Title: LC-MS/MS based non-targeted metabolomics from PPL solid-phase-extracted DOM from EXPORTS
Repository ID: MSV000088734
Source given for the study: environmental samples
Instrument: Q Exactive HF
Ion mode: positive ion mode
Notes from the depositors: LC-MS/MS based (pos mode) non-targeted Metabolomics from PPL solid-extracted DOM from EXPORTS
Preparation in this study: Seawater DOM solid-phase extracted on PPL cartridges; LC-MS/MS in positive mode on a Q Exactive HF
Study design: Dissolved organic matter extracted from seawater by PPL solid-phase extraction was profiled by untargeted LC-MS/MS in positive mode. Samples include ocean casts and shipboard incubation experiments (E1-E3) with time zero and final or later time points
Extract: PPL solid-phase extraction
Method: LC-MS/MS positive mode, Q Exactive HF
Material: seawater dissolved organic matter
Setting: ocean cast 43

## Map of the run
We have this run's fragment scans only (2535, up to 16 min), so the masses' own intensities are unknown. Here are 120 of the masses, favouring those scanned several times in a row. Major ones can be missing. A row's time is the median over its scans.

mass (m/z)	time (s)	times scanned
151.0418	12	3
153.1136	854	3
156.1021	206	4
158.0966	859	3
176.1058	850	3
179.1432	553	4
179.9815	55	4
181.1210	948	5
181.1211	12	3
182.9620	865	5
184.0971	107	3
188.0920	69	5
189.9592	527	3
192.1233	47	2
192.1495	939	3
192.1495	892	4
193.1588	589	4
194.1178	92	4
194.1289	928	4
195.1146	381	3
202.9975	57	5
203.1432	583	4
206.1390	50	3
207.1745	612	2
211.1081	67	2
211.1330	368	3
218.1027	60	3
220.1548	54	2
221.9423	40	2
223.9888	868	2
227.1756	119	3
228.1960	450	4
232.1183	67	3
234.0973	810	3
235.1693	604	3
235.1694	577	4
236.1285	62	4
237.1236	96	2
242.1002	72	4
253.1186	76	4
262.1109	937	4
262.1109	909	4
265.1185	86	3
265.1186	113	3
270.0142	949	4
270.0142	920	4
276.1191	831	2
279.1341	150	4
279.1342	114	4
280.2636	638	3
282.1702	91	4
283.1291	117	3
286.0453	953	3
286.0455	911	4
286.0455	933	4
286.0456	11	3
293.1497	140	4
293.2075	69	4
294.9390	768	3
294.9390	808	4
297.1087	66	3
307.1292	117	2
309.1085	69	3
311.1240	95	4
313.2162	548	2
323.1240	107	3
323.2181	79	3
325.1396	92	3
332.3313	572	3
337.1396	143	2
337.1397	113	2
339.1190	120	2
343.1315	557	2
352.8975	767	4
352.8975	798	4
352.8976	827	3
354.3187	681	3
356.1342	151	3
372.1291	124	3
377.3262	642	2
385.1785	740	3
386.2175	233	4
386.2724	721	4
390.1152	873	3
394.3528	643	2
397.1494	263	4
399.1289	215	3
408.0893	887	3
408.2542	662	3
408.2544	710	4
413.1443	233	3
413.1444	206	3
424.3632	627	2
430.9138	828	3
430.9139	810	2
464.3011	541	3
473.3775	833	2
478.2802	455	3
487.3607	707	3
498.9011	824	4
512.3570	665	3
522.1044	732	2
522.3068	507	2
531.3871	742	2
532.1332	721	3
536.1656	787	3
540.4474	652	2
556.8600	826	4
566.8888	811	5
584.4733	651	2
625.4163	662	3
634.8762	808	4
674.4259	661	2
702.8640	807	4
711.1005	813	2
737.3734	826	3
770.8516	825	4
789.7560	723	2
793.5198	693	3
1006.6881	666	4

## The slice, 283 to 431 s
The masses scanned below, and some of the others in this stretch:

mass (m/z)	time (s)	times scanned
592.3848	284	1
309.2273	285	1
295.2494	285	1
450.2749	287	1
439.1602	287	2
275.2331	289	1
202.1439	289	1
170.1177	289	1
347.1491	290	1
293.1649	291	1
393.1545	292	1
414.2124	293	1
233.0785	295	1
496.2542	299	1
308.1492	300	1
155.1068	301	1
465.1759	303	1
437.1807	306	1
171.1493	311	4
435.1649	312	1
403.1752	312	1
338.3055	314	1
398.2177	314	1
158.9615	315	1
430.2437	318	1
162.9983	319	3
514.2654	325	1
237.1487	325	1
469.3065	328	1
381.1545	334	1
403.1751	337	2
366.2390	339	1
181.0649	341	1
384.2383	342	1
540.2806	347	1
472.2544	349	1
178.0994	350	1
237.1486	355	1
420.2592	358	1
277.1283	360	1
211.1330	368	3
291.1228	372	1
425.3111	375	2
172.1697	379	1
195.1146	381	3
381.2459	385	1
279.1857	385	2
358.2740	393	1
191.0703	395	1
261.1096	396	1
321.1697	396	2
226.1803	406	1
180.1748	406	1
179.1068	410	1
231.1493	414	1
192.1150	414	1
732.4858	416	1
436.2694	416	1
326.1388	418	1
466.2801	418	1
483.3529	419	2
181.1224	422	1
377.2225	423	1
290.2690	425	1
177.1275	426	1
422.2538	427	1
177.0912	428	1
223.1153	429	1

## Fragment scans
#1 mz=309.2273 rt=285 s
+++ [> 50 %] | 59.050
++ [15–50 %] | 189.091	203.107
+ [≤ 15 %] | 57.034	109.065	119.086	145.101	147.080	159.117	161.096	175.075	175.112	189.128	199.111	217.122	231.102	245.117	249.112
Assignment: Best ion formula, uncertain: C15H33O6+. Confidence 0.68.
Peak formulas, by exact mass:
  57.034: C3H5O+
  59.050: C3H7O+
  109.065: C7H9O+
  119.086: C9H11+
  147.080: C10H11O+
  159.117: C12H15+
  161.096: C11H13O+
Candidates for C15H32O6 [M+H]+, with the chance of each:
  PPG (5), CC(O)COC(C)COC(C)COC(C)COC(C)CO 0.31
  1,2,3-Tris((1-ethoxy)ethoxy)propane, CCOC(C)OCC(COC(C)OCC)OC(C)OCC 0.07
  CC(O)COC(C)COCC(C)OCC(C)OCC(C)O 0.04
  not listed 0.58

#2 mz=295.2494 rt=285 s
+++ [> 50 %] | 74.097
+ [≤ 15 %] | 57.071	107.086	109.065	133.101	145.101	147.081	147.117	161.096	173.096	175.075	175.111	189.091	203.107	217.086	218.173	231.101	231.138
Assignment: By mass alone: 74.097 C4H12N+, 57.071 C4H9+. Candidate ion formulas, none certain: C16H31N4O+, score 0.18. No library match.

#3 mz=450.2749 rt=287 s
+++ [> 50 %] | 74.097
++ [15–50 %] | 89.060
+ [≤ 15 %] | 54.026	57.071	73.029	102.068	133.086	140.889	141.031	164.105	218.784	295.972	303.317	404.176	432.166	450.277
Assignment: Candidate ion formulas, none certain: C27H36N3O3+, score 0.55. Top candidate: [M+H]+ of C27H35N3O3. If C27H36N3O3+: fragments: 74.097 C4H12N+, 73.029 C3H5O2+, 57.071 C4H9+. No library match.

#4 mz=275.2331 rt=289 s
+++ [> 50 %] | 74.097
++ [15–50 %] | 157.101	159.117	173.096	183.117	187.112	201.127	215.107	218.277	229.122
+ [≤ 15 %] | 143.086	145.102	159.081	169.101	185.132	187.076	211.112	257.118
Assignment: By mass alone: 74.097 C4H12N+. Formula: undetermined. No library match.

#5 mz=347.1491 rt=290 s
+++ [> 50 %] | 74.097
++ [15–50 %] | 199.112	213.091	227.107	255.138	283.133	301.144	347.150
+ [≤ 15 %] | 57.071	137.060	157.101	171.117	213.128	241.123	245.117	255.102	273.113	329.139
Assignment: Ion C19H23O6+, likely [M+H]+ of C19H22O6; structure open. Confidence 0.93.
Peak formulas, by exact mass:
  57.071: C4H9+
  137.060: C8H9O2+
  157.101: C12H13+
  171.117: C13H15+
  199.112: C14H15O+
  213.091: C14H13O2+
  213.128: C15H17O+
  227.107: C15H15O2+
  241.123: C16H17O2+
  245.117: C15H17O3+
  255.102: C16H15O3+ (C3H8O3 lost)
  273.113: C16H17O4+ (C3H6O2 lost)
  283.133: C18H19O3+ (CH2O2 + H2O lost)
  301.144: C18H21O4+ (CH2O2 lost)
  329.139: C19H21O5+ (H2O lost)
  347.150: C19H23O6+ precursor

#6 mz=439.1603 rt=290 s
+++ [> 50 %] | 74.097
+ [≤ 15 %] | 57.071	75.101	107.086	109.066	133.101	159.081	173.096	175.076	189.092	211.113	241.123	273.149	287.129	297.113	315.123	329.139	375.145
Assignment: Best ion formula, uncertain: C21H27O10+. This scan alone may not settle the call. Much of the strong signal is not assigned to this ion.

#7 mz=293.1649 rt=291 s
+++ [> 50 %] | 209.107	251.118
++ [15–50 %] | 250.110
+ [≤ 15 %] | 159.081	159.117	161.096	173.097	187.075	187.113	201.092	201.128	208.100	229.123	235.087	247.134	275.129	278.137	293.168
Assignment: Best ion formula, uncertain: C19H21N2O+. Confidence 0.90.
Peak formulas, by exact mass:
  159.081: C11H11O+
  159.117: C12H15+
  187.113: C13H15O+
  201.128: C14H17O+ (C5H4N2 lost)
  209.107: C14H13N2+ (C5H8O lost)
  235.087: C15H11N2O+ (C4H10 lost)
  250.110: C16H14N2O+•
  251.118: C16H15N2O+ (C3H6 lost)
  293.168: C19H21N2O+ precursor

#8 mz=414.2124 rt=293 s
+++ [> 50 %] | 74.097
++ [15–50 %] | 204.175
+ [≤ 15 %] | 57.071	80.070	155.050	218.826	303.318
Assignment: Best ion formula, uncertain: C20H32NO8+. This scan alone may not settle the call. Confidence 0.79.
Peak formulas, by exact mass:
  57.071: C4H9+
  204.175: C14H22N+

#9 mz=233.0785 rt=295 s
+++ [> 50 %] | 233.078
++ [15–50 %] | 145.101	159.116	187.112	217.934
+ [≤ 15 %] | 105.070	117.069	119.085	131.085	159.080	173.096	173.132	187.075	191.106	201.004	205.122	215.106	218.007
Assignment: Best ion formula, uncertain: C11H14NaO4+. This scan alone may not settle the call.

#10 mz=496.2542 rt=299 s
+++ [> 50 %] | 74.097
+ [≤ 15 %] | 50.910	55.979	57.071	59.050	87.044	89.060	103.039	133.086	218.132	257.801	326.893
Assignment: Best ion formula, uncertain: C25H38NO9+. Confidence 0.83. Likely class: Carboxylic acids and derivatives.
Peak formulas, by exact mass:
  57.071: C4H9+
  74.097: C4H12N+
  89.060: C4H9O2+
  103.039: C4H7O3+
  218.132: C14H18O2+•

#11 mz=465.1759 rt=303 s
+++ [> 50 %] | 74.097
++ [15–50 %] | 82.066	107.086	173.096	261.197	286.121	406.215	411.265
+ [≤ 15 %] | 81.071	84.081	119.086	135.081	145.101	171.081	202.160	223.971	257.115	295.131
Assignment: By mass alone: 171.081 C12H11O+, 145.101 C11H13+, 135.081 C9H11O+, 119.086 C9H11+, 107.086 C8H11+, 84.081 C5H10N+, 82.066 C5H8N+, 81.071 C6H9+, 74.097 C4H12N+. Formula: undetermined. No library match.

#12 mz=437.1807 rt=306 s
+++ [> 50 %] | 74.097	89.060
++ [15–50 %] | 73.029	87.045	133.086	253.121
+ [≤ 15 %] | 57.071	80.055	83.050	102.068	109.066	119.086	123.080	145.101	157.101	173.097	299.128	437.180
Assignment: Best ion formula, uncertain: C22H29O9+. Confidence 0.60.
Peak formulas, by exact mass:
  57.071: C4H9+
  73.029: C3H5O2+
  83.050: C5H7O+
  87.045: C4H7O2+
  89.060: C4H9O2+
  109.066: C7H9O+
  119.086: C9H11+
  123.080: C8H11O+
  133.086: C6H13O3+
  145.101: C11H13+
  157.101: C12H13+
  173.097: C12H13O+
  299.128: C18H19O4+
  437.180: C22H29O9+ precursor

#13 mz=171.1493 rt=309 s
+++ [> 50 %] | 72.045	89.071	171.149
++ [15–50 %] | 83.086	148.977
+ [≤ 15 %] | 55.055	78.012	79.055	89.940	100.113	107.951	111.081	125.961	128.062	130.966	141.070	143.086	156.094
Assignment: Tentatively 3-Cyclohexyl-1,1-dimethylurea, CN(C)C(=O)NC1CCCCC1 (C9H18N2O, [M+H]+). Confidence 0.55.
Peak formulas, by exact mass:
  55.055: C4H7+
  72.045: C3H6NO+ (C6H13N lost)
  83.086: C6H11+ (C3H8N2O lost)
  89.071: C3H9N2O+ (C6H10 lost)
  171.149: C9H19N2O+ precursor
Candidates for C9H18N2O [M+H]+, with the chance of each:
  3-Cyclohexyl-1,1-dimethylurea, CN(C)C(=O)NC1CCCCC1 0.55
  not listed 0.45

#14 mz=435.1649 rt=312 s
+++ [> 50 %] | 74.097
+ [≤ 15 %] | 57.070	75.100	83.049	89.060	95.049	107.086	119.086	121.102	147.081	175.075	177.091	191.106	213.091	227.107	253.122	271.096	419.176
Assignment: Best ion formula, uncertain: C22H27O9+. Another ion of the same compound would help confirm this.

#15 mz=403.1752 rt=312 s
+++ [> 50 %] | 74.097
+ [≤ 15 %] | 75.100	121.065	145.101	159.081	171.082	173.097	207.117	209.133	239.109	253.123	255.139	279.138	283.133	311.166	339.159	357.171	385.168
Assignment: Ion C22H27O7+, likely [M+H]+ of C22H26O7; structure open.

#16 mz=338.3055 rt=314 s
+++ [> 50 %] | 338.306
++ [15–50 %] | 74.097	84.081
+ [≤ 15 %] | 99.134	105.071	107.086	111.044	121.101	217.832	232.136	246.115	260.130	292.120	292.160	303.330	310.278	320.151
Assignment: Composition C21H40NO2+; not identified further. Confidence 0.98.
Peak formulas, by exact mass:
  74.097: C4H12N+
  84.081: C5H10N+
  105.071: C8H9+
  107.086: C8H11+
  111.044: C6H7O2+
  121.101: C9H13+
  338.306: C21H40NO2+ precursor

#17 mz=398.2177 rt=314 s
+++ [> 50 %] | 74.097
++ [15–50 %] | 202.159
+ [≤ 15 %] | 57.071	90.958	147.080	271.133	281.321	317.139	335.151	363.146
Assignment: Candidate ion formulas, none certain: C20H32NO7+, score 0.76. If C20H32NO7+: peaks explained: 317.139 C18H21O5+, 202.159 C14H20N+, 57.071 C4H9+. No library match.

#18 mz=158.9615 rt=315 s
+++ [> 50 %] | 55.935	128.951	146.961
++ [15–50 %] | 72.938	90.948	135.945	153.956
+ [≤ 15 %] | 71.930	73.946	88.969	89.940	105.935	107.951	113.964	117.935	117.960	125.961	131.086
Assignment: Likely salt cluster ion. Confidence 0.80.

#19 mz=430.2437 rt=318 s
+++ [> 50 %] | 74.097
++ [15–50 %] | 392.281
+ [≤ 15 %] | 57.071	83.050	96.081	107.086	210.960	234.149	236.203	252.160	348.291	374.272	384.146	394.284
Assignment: Candidate ion formulas, none certain: C21H36NO8+, score 0.76. If C21H36NO8+: fragments: 252.160 C14H22NO3+, 57.071 C4H9+. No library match.

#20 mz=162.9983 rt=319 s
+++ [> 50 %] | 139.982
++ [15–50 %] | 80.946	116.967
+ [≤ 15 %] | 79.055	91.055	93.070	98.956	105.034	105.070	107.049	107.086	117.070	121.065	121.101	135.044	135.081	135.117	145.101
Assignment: Likely inorganic or metal-containing ion. This scan alone may not settle the call. Confidence 0.78.

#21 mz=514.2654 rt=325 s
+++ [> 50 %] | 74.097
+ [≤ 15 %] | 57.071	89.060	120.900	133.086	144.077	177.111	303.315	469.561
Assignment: Best ion formula, uncertain: C25H40NO10+. Another ion of the same compound would help confirm this. Confidence 0.66.
Peak formulas, by exact mass:
  57.071: C4H9+
  74.097: C4H12N+
  89.060: C4H9O2+
  133.086: C6H13O3+

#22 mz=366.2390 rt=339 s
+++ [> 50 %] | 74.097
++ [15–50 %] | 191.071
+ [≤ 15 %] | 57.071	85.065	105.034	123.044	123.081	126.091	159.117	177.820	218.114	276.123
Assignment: Best ion formula, uncertain: C19H32N3O4+. Another ion of the same compound would help confirm this. Confidence 0.74.
Peak formulas, by exact mass:
  57.071: C4H9+
  74.097: C4H12N+
  105.034: C7H5O+
  191.071: C11H11O3+
  218.114: C8H16N3O4+

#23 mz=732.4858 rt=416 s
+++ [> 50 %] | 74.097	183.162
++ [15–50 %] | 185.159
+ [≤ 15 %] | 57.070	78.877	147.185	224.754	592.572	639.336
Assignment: By mass alone: 74.097 C4H12N+, 57.070 C4H9+. Formula: undetermined. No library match.

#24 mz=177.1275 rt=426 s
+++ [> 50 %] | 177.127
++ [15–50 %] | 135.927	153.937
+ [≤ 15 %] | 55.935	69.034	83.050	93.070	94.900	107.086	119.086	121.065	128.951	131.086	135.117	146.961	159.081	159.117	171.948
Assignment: Ion C12H17O+, likely [M+H]+ of C12H16O; structure open.

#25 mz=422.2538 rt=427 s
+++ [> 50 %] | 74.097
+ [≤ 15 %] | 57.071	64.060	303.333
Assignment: Best ion formula, uncertain: C23H36NO6+. This scan alone may not settle the call. Confidence 0.77.
Peak formulas, by exact mass:
  57.071: C4H9+
  74.097: C4H12N+

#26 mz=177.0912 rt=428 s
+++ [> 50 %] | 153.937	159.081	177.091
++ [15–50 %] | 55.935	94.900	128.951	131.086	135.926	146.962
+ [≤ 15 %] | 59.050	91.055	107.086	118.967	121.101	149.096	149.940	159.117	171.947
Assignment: Ion C11H13O2+, likely [M+H]+ of C11H12O2; structure open.

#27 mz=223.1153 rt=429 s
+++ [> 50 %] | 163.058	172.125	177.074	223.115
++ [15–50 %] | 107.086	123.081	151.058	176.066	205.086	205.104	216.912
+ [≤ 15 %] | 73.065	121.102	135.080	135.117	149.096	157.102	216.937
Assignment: Ion C13H19OS+, likely [M+H]+ of C13H18OS; structure open. Confidence 0.87.
Peak formulas, by exact mass:
  73.065: C4H9O+
  107.086: C8H11+
  121.102: C9H13+
  123.081: C8H11O+
  135.080: C9H11O+ (C4H8S lost)
  135.117: C10H15+ (C3H4OS lost)
  149.096: C10H13O+ (C3H6S lost)
  151.058: C9H11S+ (C4H8O lost)
  157.102: C12H13+
  163.058: C10H11S+ (C3H8O lost)
  172.125: C13H16+•
  176.066: C11H12S+•
  177.074: C11H13S+ (C2H6O lost)
  223.115: C13H19OS+ precursor

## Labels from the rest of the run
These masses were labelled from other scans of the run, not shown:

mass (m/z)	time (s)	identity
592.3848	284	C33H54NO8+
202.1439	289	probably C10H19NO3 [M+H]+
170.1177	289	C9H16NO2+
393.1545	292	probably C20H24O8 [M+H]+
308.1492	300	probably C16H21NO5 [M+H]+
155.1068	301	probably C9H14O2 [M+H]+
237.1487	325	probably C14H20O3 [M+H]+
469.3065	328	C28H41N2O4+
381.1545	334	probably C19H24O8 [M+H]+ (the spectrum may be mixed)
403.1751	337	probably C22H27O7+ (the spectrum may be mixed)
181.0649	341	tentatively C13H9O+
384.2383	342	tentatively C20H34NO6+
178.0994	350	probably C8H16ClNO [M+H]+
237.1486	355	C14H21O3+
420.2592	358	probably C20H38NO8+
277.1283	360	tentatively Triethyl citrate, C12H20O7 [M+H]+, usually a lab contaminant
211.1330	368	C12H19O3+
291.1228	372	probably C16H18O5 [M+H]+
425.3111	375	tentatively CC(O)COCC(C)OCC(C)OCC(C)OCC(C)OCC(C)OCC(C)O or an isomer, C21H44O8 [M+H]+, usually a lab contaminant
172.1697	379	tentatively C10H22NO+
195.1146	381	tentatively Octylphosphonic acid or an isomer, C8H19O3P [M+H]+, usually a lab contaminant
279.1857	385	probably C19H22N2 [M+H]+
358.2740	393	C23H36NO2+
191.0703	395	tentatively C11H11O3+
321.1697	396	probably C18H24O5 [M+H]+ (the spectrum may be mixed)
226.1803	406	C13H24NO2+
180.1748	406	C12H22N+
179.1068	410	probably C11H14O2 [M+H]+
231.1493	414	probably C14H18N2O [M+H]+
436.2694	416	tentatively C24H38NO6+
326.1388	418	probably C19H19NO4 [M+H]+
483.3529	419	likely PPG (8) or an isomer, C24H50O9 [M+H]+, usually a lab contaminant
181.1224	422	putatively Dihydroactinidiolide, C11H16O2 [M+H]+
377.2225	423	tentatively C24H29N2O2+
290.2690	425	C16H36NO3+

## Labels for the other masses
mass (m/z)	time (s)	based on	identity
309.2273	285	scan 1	tentatively C15H33O6+
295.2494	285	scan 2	unknown
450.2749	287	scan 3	unknown
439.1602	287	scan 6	tentatively C21H27O10+ (the spectrum may be mixed)
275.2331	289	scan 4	unknown
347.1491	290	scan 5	probably C19H22O6 [M+H]+
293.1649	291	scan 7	tentatively C19H21N2O+
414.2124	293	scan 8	tentatively C20H32NO8+
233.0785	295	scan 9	tentatively C11H14NaO4+
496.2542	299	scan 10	tentatively C25H38NO9+
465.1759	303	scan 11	unknown
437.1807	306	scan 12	tentatively C22H29O9+
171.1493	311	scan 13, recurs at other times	tentatively 3-Cyclohexyl-1,1-dimethylurea, C9H18N2O [M+H]+ (perhaps background, or a peak's tail)
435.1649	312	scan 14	tentatively C22H27O9+
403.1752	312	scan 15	probably C22H26O7 [M+H]+
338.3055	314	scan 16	C21H40NO2+
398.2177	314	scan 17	unknown
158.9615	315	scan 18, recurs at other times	probably a salt cluster ion (perhaps background, or a peak's tail)
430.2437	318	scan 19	unknown
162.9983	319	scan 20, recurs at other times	probably an inorganic or metal-containing ion (perhaps background, or a peak's tail)
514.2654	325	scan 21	tentatively C25H40NO10+
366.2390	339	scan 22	tentatively C19H32N3O4+
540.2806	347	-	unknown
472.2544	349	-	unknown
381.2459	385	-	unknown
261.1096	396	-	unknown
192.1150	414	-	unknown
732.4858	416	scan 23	unknown
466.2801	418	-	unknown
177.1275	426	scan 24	probably C12H16O [M+H]+
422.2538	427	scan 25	tentatively C23H36NO6+
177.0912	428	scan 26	probably C11H12O2 [M+H]+
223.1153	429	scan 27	probably C13H18OS [M+H]+